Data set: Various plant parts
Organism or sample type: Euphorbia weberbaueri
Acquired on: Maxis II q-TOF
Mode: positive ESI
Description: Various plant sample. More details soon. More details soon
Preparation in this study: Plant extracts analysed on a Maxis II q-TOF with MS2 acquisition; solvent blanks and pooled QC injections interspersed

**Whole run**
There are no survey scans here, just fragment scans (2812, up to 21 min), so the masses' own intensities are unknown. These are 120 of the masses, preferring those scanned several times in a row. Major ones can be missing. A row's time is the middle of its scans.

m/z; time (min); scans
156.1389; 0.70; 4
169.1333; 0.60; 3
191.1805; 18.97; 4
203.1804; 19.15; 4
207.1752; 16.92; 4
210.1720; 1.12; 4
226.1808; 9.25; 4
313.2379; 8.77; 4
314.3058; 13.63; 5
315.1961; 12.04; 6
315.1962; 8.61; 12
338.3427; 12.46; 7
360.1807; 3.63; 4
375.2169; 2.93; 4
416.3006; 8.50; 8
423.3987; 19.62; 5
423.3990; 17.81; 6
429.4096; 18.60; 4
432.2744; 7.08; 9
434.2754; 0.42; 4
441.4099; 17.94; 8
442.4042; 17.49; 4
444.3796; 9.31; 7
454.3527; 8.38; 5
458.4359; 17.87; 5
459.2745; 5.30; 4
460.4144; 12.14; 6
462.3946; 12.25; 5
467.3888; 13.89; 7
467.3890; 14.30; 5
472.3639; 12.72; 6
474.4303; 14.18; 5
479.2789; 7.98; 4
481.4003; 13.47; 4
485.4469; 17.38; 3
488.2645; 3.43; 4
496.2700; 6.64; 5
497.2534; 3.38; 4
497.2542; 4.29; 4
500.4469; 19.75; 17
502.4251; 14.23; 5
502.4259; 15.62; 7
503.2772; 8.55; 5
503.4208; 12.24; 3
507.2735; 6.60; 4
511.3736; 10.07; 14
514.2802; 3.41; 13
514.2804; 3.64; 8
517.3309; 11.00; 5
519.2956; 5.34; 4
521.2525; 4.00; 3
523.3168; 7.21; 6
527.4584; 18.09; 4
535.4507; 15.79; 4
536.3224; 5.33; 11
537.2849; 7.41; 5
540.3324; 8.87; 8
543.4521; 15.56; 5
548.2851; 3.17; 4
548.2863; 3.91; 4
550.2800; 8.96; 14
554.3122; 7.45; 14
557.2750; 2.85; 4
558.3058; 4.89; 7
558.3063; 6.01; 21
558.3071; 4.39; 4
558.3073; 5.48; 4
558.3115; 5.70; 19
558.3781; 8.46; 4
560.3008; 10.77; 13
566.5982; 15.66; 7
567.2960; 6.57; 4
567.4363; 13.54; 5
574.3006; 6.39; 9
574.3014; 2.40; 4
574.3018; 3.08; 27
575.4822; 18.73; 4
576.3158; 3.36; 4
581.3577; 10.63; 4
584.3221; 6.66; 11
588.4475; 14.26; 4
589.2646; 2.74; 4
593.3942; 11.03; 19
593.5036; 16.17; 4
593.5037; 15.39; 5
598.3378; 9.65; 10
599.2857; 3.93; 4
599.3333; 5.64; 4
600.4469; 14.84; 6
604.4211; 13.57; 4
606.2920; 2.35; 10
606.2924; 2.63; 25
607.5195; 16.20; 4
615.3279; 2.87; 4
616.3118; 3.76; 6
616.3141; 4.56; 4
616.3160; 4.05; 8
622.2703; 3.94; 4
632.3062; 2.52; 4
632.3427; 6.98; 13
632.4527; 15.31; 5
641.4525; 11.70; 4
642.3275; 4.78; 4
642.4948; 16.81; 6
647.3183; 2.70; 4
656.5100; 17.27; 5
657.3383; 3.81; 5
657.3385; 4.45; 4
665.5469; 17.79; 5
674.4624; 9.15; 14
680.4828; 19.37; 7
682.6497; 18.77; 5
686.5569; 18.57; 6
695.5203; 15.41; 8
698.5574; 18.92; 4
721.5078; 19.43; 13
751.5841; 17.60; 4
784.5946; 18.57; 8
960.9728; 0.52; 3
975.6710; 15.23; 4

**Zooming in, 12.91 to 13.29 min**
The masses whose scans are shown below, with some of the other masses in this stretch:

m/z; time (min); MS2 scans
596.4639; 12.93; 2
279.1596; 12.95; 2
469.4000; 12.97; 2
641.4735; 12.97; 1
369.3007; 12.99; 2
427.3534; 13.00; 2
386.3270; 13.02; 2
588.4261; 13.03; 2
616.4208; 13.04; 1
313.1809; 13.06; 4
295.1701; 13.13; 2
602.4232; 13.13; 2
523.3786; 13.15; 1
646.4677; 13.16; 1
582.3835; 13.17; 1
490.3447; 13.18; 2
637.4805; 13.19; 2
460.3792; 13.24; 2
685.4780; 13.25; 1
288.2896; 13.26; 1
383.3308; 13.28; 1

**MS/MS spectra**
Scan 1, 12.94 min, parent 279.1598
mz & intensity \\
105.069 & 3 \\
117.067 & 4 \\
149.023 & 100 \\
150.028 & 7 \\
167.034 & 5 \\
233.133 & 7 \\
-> Ion C16H23O4+, likely [M+H]+ of C16H22O4; structure open. Class: Benzene and substituted derivatives.
Assigned peaks:
  149.023 C8H5O3+
  167.034 C8H7O4+

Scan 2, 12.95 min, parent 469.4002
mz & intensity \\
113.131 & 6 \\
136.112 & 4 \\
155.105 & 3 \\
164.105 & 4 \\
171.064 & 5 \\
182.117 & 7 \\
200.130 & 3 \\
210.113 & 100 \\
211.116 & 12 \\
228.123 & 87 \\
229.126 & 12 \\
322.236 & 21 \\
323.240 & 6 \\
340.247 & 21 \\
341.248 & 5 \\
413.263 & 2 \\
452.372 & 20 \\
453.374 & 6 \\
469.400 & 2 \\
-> Ion C27H53N2O4+, likely [M+NH4]+ of C27H49NO4; structure open.
Assigned peaks:
  113.131 C8H17+
  136.112 C9H14N+
  171.064 C8H11O4+
  182.117 C10H16NO2+
  210.113 C11H16NO3+
  228.123 C11H18NO4+
  340.247 C19H34NO4+
  452.372 C27H50NO4+ (NH3 lost)
  469.400 C27H53N2O4+ (precursor)

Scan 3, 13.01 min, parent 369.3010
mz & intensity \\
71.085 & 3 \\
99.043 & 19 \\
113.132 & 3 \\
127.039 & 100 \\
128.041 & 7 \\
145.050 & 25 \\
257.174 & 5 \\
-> Ion C22H41O4+, likely [M+H]+ of C22H40O4; structure open. Class: Fatty Acyls.
Assigned peaks:
  99.043 C5H7O2+
  127.039 C6H7O3+
  145.050 C6H9O4+
  257.174 C14H25O4+

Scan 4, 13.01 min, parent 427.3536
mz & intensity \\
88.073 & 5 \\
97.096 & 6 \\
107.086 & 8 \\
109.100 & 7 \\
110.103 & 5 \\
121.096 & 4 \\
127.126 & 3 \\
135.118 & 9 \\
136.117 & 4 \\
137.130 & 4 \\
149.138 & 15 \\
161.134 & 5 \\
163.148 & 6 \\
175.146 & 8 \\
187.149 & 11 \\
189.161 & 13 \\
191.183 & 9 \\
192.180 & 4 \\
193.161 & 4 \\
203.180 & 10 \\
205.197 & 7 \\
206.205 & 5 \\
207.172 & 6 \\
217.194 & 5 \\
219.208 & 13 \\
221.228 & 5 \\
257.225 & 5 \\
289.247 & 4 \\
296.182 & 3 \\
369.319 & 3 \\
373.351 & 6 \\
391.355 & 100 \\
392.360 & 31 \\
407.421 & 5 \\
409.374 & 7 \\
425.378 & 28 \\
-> Best ion formula, uncertain: C29H47O2+. This scan alone may not settle the call.

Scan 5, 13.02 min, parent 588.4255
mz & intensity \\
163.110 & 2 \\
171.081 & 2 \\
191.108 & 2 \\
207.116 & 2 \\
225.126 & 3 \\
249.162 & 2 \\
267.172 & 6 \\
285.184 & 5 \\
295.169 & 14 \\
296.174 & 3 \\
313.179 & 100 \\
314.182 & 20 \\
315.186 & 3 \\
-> Best ion formula, uncertain: C35H58NO6+. This ion alone may not settle the call.
Assigned peaks:
  267.172 C19H23O+
  285.184 C19H25O2+
  295.169 C20H23O2+
  313.179 C20H25O3+

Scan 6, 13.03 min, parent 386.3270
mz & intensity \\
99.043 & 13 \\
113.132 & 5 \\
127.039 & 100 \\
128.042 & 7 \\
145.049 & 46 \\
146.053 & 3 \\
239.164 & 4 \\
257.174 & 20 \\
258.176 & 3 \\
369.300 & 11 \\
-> Elutes with scan 3, and together they fit one molecule, C22H40O4, as [M+H]+ there and [M+NH4]+ here. That would make the ion C22H44NO4+.
Assigned peaks:
  99.043 C5H7O2+
  113.132 C8H17+
  127.039 C6H7O3+
  145.049 C6H9O4+
  257.174 C14H25O4+
  369.300 C22H41O4+ (NH3 lost)

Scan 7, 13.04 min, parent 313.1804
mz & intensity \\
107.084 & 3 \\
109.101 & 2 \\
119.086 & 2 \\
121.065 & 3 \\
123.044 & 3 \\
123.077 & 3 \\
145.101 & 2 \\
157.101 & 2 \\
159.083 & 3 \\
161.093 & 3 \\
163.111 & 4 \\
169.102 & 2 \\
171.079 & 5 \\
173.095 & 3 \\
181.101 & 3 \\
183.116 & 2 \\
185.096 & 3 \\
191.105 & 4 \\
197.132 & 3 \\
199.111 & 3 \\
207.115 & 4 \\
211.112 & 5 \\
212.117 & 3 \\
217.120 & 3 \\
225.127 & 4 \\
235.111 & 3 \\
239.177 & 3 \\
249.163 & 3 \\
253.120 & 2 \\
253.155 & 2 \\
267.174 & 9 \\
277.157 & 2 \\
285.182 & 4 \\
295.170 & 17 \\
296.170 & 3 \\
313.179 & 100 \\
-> Composition C20H25O3+; not identified further.
Assigned peaks:
  107.084 C8H11+
  109.101 C8H13+
  119.086 C9H11+
  121.065 C8H9O+
  123.044 C7H7O2+
  145.101 C11H13+
  157.101 C12H13+
  163.111 C11H15O+
  169.102 C13H13+
  171.079 C12H11O+
  173.095 C12H13O+
  181.101 C14H13+
  183.116 C14H15+
  185.096 C13H13O+
  191.105 C12H15O2+
  197.132 C15H17+
  199.111 C14H15O+
  207.115 C16H15+
  211.112 C15H15O+
  217.120 C14H17O2+ (C6H8O lost)
  225.127 C16H17O+ (C4H8O2 lost)
  235.111 C17H15O+
  239.177 C18H23+ (C2H2O3 lost)
  249.163 C19H21+ (CH2O2 + H2O lost)
  253.120 C17H17O2+ (C3H8O lost)
  267.174 C19H23O+ (CH2O2 lost)
  277.157 C20H21O+ (2 H2O lost)
  285.182 C19H25O2+ (CO lost)
  295.170 C20H23O2+ (H2O lost)
  313.179 C20H25O3+ (precursor)

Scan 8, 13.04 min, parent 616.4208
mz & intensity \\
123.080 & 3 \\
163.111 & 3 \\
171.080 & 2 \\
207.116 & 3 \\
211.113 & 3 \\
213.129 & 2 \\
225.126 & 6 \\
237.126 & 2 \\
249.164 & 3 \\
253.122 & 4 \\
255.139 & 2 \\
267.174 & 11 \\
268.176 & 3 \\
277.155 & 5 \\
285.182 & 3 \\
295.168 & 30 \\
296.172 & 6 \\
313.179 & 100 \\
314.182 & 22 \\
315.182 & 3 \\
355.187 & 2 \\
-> Best ion formula, uncertain: C35H56N3O6+. The selected precursor is its M+2 isotope peak.

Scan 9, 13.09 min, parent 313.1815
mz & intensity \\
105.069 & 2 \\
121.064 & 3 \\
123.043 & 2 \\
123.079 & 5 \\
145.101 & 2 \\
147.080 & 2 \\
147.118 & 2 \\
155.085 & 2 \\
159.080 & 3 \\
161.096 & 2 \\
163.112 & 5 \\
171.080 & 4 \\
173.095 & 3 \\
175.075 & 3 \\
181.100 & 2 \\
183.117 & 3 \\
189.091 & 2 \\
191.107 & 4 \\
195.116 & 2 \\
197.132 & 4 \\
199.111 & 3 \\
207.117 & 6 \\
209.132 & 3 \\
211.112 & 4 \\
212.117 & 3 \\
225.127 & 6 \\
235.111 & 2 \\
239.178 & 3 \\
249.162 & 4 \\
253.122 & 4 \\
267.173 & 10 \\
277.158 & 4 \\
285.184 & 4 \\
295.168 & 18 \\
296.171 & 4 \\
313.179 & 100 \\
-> Best ion formula, uncertain: C20H25O3+.
Assigned peaks:
  105.069 C8H9+
  121.064 C8H9O+
  123.043 C7H7O2+
  123.079 C8H11O+
  145.101 C11H13+
  147.080 C10H11O+
  147.118 C11H15+
  155.085 C12H11+
  159.080 C11H11O+
  161.096 C11H13O+
  163.112 C11H15O+
  171.080 C12H11O+
  173.095 C12H13O+
  175.075 C11H11O2+
  181.100 C14H13+
  183.117 C14H15+
  189.091 C12H13O2+
  191.107 C12H15O2+
  195.116 C15H15+
  197.132 C15H17+
  199.111 C14H15O+
  207.117 C16H15+
  209.132 C16H17+
  211.112 C15H15O+
  225.127 C16H17O+ (C4H8O2 lost)
  235.111 C17H15O+
  239.178 C18H23+ (C2H2O3 lost)
  249.162 C19H21+ (CH2O2 + H2O lost)
  253.122 C17H17O2+ (C3H8O lost)
  267.173 C19H23O+ (CH2O2 lost)
  277.158 C20H21O+ (2 H2O lost)
  285.184 C19H25O2+ (CO lost)
  295.168 C20H23O2+ (H2O lost)
  313.179 C20H25O3+ (precursor)

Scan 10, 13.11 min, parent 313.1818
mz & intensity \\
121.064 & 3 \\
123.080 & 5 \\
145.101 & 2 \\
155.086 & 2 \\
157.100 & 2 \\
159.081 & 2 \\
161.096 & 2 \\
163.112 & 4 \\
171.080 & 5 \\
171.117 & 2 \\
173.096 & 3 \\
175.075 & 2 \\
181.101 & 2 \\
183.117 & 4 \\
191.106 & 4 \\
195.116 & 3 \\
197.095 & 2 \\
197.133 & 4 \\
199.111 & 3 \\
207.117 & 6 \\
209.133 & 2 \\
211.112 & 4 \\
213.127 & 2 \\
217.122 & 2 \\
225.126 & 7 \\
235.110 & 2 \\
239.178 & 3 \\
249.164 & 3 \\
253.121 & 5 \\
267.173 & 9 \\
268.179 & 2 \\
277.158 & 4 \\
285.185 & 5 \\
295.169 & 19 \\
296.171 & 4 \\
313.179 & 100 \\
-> Best ion formula, uncertain: C20H25O3+.
Assigned peaks:
  121.064 C8H9O+
  123.080 C8H11O+
  145.101 C11H13+
  155.086 C12H11+
  157.100 C12H13+
  159.081 C11H11O+
  161.096 C11H13O+
  163.112 C11H15O+
  171.080 C12H11O+
  171.117 C13H15+
  173.096 C12H13O+
  175.075 C11H11O2+
  181.101 C14H13+
  183.117 C14H15+
  191.106 C12H15O2+
  195.116 C15H15+
  197.095 C14H13O+
  197.133 C15H17+
  199.111 C14H15O+
  207.117 C16H15+
  209.133 C16H17+
  211.112 C15H15O+
  213.127 C15H17O+
  217.122 C14H17O2+ (C6H8O lost)
  225.126 C16H17O+ (C4H8O2 lost)
  235.110 C17H15O+
  239.178 C18H23+ (C2H2O3 lost)
  249.164 C19H21+ (CH2O2 + H2O lost)
  253.121 C17H17O2+ (C3H8O lost)
  267.173 C19H23O+ (CH2O2 lost)
  277.158 C20H21O+ (2 H2O lost)
  285.185 C19H25O2+ (CO lost)
  295.169 C20H23O2+ (H2O lost)
  313.179 C20H25O3+ (precursor)

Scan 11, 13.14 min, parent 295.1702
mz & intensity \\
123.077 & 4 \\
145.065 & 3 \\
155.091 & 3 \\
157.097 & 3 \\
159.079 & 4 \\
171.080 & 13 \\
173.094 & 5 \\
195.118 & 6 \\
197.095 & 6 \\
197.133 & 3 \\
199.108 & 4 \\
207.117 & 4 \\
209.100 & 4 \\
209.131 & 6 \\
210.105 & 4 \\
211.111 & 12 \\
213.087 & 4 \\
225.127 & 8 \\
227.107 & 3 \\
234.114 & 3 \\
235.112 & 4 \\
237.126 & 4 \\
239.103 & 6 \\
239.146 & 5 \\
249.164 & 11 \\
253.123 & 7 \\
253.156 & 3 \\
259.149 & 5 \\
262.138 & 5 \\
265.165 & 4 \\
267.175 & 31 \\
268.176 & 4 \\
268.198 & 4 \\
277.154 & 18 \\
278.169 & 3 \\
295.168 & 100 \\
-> Composition C20H23O2+; not identified further.
Assigned peaks:
  145.065 C10H9O+
  159.079 C11H11O+
  171.080 C12H11O+
  173.094 C12H13O+
  195.118 C15H15+
  197.095 C14H13O+ (C6H10O lost)
  197.133 C15H17+ (C5H6O2 lost)
  207.117 C16H15+ (C4H8O2 lost)
  209.131 C16H17+ (C4H6O2 lost)
  211.111 C15H15O+ (C5H8O lost)
  225.127 C16H17O+ (C4H6O lost)
  227.107 C15H15O2+ (C5H8 lost)
  235.112 C17H15O+ (C3H8O lost)
  237.126 C17H17O+ (C3H6O lost)
  239.103 C16H15O2+ (C4H8 lost)
  249.164 C19H21+ (CH2O2 lost)
  253.123 C17H17O2+ (C3H6 lost)
  253.156 C18H21O+ (C2H2O lost)
  259.149 C20H19+ (2 H2O lost)
  267.175 C19H23O+ (CO lost)
  295.168 C20H23O2+ (precursor)

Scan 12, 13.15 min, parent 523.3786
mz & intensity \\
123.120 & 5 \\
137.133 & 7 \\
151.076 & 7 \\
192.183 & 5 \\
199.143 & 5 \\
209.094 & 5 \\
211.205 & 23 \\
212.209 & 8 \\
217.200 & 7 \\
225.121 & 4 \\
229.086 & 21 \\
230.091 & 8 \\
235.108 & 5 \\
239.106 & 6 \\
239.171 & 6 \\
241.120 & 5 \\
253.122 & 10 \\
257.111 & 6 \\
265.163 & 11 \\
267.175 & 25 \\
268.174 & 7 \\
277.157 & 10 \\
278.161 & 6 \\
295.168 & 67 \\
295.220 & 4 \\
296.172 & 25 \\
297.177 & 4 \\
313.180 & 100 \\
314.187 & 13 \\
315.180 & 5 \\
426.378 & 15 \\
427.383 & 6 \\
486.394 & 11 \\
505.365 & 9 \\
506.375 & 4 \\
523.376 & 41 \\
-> Ion C32H52NaO4+, likely [M+Na]+ of C32H52O4; structure open. This scan alone may not settle the call.
Assigned peaks:
  137.133 C10H17+
  151.076 C9H11O2+
  211.205 C14H27O+
  235.108 C15H16NaO+
  267.175 C19H23O+
  295.168 C18H24NaO2+
  295.220 C16H32NaO3+
  505.365 C32H50NaO3+ (H2O lost)
  523.376 C32H52NaO4+ (precursor)

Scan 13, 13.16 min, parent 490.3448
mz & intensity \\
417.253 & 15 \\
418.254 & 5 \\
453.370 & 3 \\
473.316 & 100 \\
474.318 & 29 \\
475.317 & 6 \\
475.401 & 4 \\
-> Precursor loses NH3 to 473.316. Formula candidates: C36H44N+, score 0.54. Under C36H44N+: fragments: 473.316 C36H41+, 417.253 C32H33+.

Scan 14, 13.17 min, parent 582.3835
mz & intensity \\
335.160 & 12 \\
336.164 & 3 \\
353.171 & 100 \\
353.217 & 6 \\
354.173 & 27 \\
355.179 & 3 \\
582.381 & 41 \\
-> Formula candidates: C28H56NO11+, score 0.20.

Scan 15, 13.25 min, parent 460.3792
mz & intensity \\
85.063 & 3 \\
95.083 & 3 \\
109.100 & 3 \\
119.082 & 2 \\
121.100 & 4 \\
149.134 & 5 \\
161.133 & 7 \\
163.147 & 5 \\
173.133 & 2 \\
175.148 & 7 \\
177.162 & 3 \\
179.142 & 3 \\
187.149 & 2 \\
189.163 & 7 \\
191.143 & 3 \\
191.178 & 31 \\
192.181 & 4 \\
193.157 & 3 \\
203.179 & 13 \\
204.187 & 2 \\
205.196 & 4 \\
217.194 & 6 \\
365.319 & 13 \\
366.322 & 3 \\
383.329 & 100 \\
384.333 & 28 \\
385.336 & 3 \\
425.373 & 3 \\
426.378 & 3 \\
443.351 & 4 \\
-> Ion C29H50NO3+, likely [M+NH4]+ of C29H46O3; structure open.
Assigned peaks:
  161.133 C12H17+
  163.147 C12H19+
  175.148 C13H19+
  189.163 C14H21+
  191.178 C14H23+
  203.179 C15H23+
  217.194 C16H25+
  365.319 C27H41+
  383.329 C27H43O+ (C2H7NO2 lost)
  443.351 C29H47O3+ (NH3 lost)

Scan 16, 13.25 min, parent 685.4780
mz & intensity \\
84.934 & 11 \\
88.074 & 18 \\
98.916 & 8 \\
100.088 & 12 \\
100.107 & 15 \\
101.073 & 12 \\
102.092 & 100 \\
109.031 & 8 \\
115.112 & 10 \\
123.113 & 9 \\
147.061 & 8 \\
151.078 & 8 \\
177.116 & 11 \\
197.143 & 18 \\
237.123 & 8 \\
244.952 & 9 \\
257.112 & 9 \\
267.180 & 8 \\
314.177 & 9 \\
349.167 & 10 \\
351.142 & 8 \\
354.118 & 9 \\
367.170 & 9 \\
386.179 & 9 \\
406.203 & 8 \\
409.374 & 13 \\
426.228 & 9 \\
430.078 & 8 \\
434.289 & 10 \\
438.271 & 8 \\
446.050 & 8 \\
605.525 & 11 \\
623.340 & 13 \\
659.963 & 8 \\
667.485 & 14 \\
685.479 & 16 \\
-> Composition C40H65N2O7+; not identified further. This ion alone may not settle the call.
Assigned peaks:
  88.074 C4H10NO+
  102.092 C5H12NO+
  115.112 C7H15O+
  237.123 C12H17N2O3+
  257.112 C11H17N2O5+
  267.180 C12H27O6+
  351.142 C18H23O7+
  367.170 C26H23O2+
  409.374 C25H49N2O2+
  426.228 C25H32NO5+
  434.289 C25H40NO5+
  685.479 C40H65N2O7+ (precursor)

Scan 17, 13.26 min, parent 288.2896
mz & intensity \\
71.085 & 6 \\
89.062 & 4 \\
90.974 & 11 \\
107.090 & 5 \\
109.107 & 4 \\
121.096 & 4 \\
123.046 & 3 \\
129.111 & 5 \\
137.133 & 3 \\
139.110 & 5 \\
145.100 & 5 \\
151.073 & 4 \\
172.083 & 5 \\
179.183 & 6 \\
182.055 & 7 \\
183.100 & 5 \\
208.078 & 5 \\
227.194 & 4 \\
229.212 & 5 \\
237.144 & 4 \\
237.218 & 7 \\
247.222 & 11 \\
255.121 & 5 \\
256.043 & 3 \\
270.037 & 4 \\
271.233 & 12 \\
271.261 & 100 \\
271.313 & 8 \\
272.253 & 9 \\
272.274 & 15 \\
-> Best ion formula, uncertain: C17H38NO2+.
Assigned peaks:
  71.085 C5H11+
  139.110 C9H15O+
  271.261 C17H35O2+ (NH3 lost)
Candidates for C17H34O2 [M+NH4]+, with the chance of each:
  FA 17:0, CCCCCCCCCCCCCCCCC(=O)O, p=34%
  none of these, p=66%

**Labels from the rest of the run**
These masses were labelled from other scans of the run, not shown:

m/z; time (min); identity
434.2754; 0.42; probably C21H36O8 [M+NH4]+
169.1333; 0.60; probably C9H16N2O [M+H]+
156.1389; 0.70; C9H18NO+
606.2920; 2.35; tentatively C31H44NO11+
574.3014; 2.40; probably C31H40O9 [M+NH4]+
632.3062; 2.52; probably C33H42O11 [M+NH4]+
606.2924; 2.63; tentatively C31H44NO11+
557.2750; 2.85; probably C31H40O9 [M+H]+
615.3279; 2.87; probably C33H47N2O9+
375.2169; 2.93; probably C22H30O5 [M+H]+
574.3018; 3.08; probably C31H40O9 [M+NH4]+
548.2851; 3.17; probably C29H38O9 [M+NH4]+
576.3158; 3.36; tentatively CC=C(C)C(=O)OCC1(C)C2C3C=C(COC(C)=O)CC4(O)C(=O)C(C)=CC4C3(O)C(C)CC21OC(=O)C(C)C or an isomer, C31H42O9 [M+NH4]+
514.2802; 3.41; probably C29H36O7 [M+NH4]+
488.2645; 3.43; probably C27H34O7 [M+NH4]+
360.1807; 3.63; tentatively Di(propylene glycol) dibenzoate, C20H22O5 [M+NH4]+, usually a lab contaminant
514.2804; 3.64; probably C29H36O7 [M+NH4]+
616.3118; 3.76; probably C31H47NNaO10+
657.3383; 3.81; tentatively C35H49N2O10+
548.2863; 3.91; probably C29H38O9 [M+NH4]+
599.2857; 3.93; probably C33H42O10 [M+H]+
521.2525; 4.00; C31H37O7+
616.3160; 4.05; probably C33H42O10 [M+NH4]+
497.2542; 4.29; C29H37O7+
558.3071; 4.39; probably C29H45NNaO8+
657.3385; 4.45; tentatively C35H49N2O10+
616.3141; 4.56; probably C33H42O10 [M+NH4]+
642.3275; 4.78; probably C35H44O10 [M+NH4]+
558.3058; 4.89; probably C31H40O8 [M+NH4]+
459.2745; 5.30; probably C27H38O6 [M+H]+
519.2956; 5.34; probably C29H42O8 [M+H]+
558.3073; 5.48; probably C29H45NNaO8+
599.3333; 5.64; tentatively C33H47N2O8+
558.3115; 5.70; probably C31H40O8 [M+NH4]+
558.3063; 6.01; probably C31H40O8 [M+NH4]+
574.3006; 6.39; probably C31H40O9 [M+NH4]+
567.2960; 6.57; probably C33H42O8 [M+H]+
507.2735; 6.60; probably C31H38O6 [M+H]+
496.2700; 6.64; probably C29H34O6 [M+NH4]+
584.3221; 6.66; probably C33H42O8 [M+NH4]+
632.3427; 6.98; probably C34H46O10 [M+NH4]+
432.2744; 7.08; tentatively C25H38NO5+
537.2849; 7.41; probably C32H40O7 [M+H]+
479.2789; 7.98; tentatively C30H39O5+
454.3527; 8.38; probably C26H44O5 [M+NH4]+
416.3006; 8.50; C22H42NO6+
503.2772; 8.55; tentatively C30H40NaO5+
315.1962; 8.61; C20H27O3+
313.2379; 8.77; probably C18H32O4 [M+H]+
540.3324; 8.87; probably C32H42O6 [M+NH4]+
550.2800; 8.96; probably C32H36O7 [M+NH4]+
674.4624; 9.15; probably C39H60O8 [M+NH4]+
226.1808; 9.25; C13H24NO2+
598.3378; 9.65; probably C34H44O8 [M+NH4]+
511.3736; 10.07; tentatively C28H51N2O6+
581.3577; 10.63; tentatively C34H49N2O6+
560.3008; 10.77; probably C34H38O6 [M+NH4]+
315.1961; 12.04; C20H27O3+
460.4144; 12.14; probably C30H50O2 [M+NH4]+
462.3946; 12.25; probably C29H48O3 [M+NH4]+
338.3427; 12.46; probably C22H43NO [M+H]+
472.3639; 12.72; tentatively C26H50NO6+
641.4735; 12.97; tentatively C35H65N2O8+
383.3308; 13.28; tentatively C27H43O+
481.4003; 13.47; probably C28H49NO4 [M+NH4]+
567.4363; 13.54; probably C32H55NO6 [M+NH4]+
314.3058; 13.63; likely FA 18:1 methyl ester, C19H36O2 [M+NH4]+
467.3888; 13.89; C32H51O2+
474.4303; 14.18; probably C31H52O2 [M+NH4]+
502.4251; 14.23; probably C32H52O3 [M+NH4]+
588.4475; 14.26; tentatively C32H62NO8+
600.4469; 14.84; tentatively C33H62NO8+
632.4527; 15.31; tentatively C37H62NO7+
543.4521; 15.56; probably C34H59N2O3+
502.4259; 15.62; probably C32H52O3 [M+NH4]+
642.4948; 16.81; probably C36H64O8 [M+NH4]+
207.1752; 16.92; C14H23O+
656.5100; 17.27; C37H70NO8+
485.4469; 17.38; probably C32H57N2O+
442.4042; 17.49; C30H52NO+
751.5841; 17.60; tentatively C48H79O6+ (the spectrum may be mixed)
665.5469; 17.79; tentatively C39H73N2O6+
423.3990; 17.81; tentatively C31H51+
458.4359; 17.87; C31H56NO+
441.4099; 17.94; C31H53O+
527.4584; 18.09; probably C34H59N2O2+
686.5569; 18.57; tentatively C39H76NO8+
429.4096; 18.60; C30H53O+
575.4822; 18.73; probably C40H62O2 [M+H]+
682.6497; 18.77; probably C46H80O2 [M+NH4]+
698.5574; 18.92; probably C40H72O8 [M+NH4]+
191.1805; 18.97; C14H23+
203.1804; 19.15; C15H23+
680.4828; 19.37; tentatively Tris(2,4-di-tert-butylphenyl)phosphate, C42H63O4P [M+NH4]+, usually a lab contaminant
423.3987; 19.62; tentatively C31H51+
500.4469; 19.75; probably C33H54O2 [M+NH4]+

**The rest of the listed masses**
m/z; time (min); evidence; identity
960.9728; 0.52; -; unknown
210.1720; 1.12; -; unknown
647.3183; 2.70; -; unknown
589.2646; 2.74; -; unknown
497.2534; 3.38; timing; probably [M+H]+ of the molecule that gives 514.2802 (C29H36O7)
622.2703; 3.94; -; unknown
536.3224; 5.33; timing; probably [M+NH4]+ of the molecule that gives 519.2956 (C29H42O8)
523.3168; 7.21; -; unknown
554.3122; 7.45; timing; probably [M+NH4]+ of the molecule that gives 537.2849 (C32H40O7)
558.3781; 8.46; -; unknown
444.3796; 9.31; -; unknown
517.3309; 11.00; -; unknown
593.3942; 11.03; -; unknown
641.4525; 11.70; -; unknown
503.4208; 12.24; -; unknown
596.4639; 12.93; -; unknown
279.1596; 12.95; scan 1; probably C16H22O4 [M+H]+
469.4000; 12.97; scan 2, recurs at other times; probably C27H49NO4 [M+NH4]+ (perhaps background, or a peak's tail)
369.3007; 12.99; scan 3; probably C22H40O4 [M+H]+
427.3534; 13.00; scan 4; tentatively C29H47O2+
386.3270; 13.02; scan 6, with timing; probably [M+NH4]+ of the molecule that gives 369.3007 (C22H40O4)
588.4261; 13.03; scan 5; tentatively C35H58NO6+
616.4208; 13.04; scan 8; perhaps an isotope peak of C35H56N3O6+
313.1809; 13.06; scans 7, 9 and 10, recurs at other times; C20H25O3+ (perhaps background, or a peak's tail)
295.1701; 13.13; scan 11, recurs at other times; C20H23O2+ (perhaps background, or a peak's tail)
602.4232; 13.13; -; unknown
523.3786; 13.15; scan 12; probably C32H52O4 [M+Na]+
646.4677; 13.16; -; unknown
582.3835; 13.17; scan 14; unknown
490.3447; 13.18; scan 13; unknown
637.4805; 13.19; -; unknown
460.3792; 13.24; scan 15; probably C29H46O3 [M+NH4]+
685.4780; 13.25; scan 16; probably C40H65N2O7+
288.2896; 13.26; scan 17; tentatively C17H38NO2+
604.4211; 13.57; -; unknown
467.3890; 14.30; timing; probably [M+H-H2O]+ of the molecule that gives 502.4251 (C32H52O3)
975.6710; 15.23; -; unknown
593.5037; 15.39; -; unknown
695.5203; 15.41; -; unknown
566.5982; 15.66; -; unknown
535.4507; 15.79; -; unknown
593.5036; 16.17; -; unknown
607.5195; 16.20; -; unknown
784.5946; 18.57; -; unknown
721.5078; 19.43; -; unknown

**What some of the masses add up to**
- At 3.41 min, 2 masses probably come from one molecule, C29H36O7: 514.2802 [M+NH4]+ and 497.2534 [M+H]+.
- At 5.34 min, 2 masses probably come from one molecule, C29H42O8: 519.2956 [M+H]+ and 536.3224 [M+NH4]+.
- At 7.41 min, 2 masses probably come from one molecule, C32H40O7: 537.2849 [M+H]+ and 554.3122 [M+NH4]+.
- At 12.99 min, 2 masses probably come from one molecule, C22H40O4: 369.3007 [M+H]+ and 386.3270 [M+NH4]+.
- At 14.23 min, 2 masses probably come from one molecule, C32H52O3: 502.4251 [M+NH4]+ and 467.3890 [M+H-H2O]+.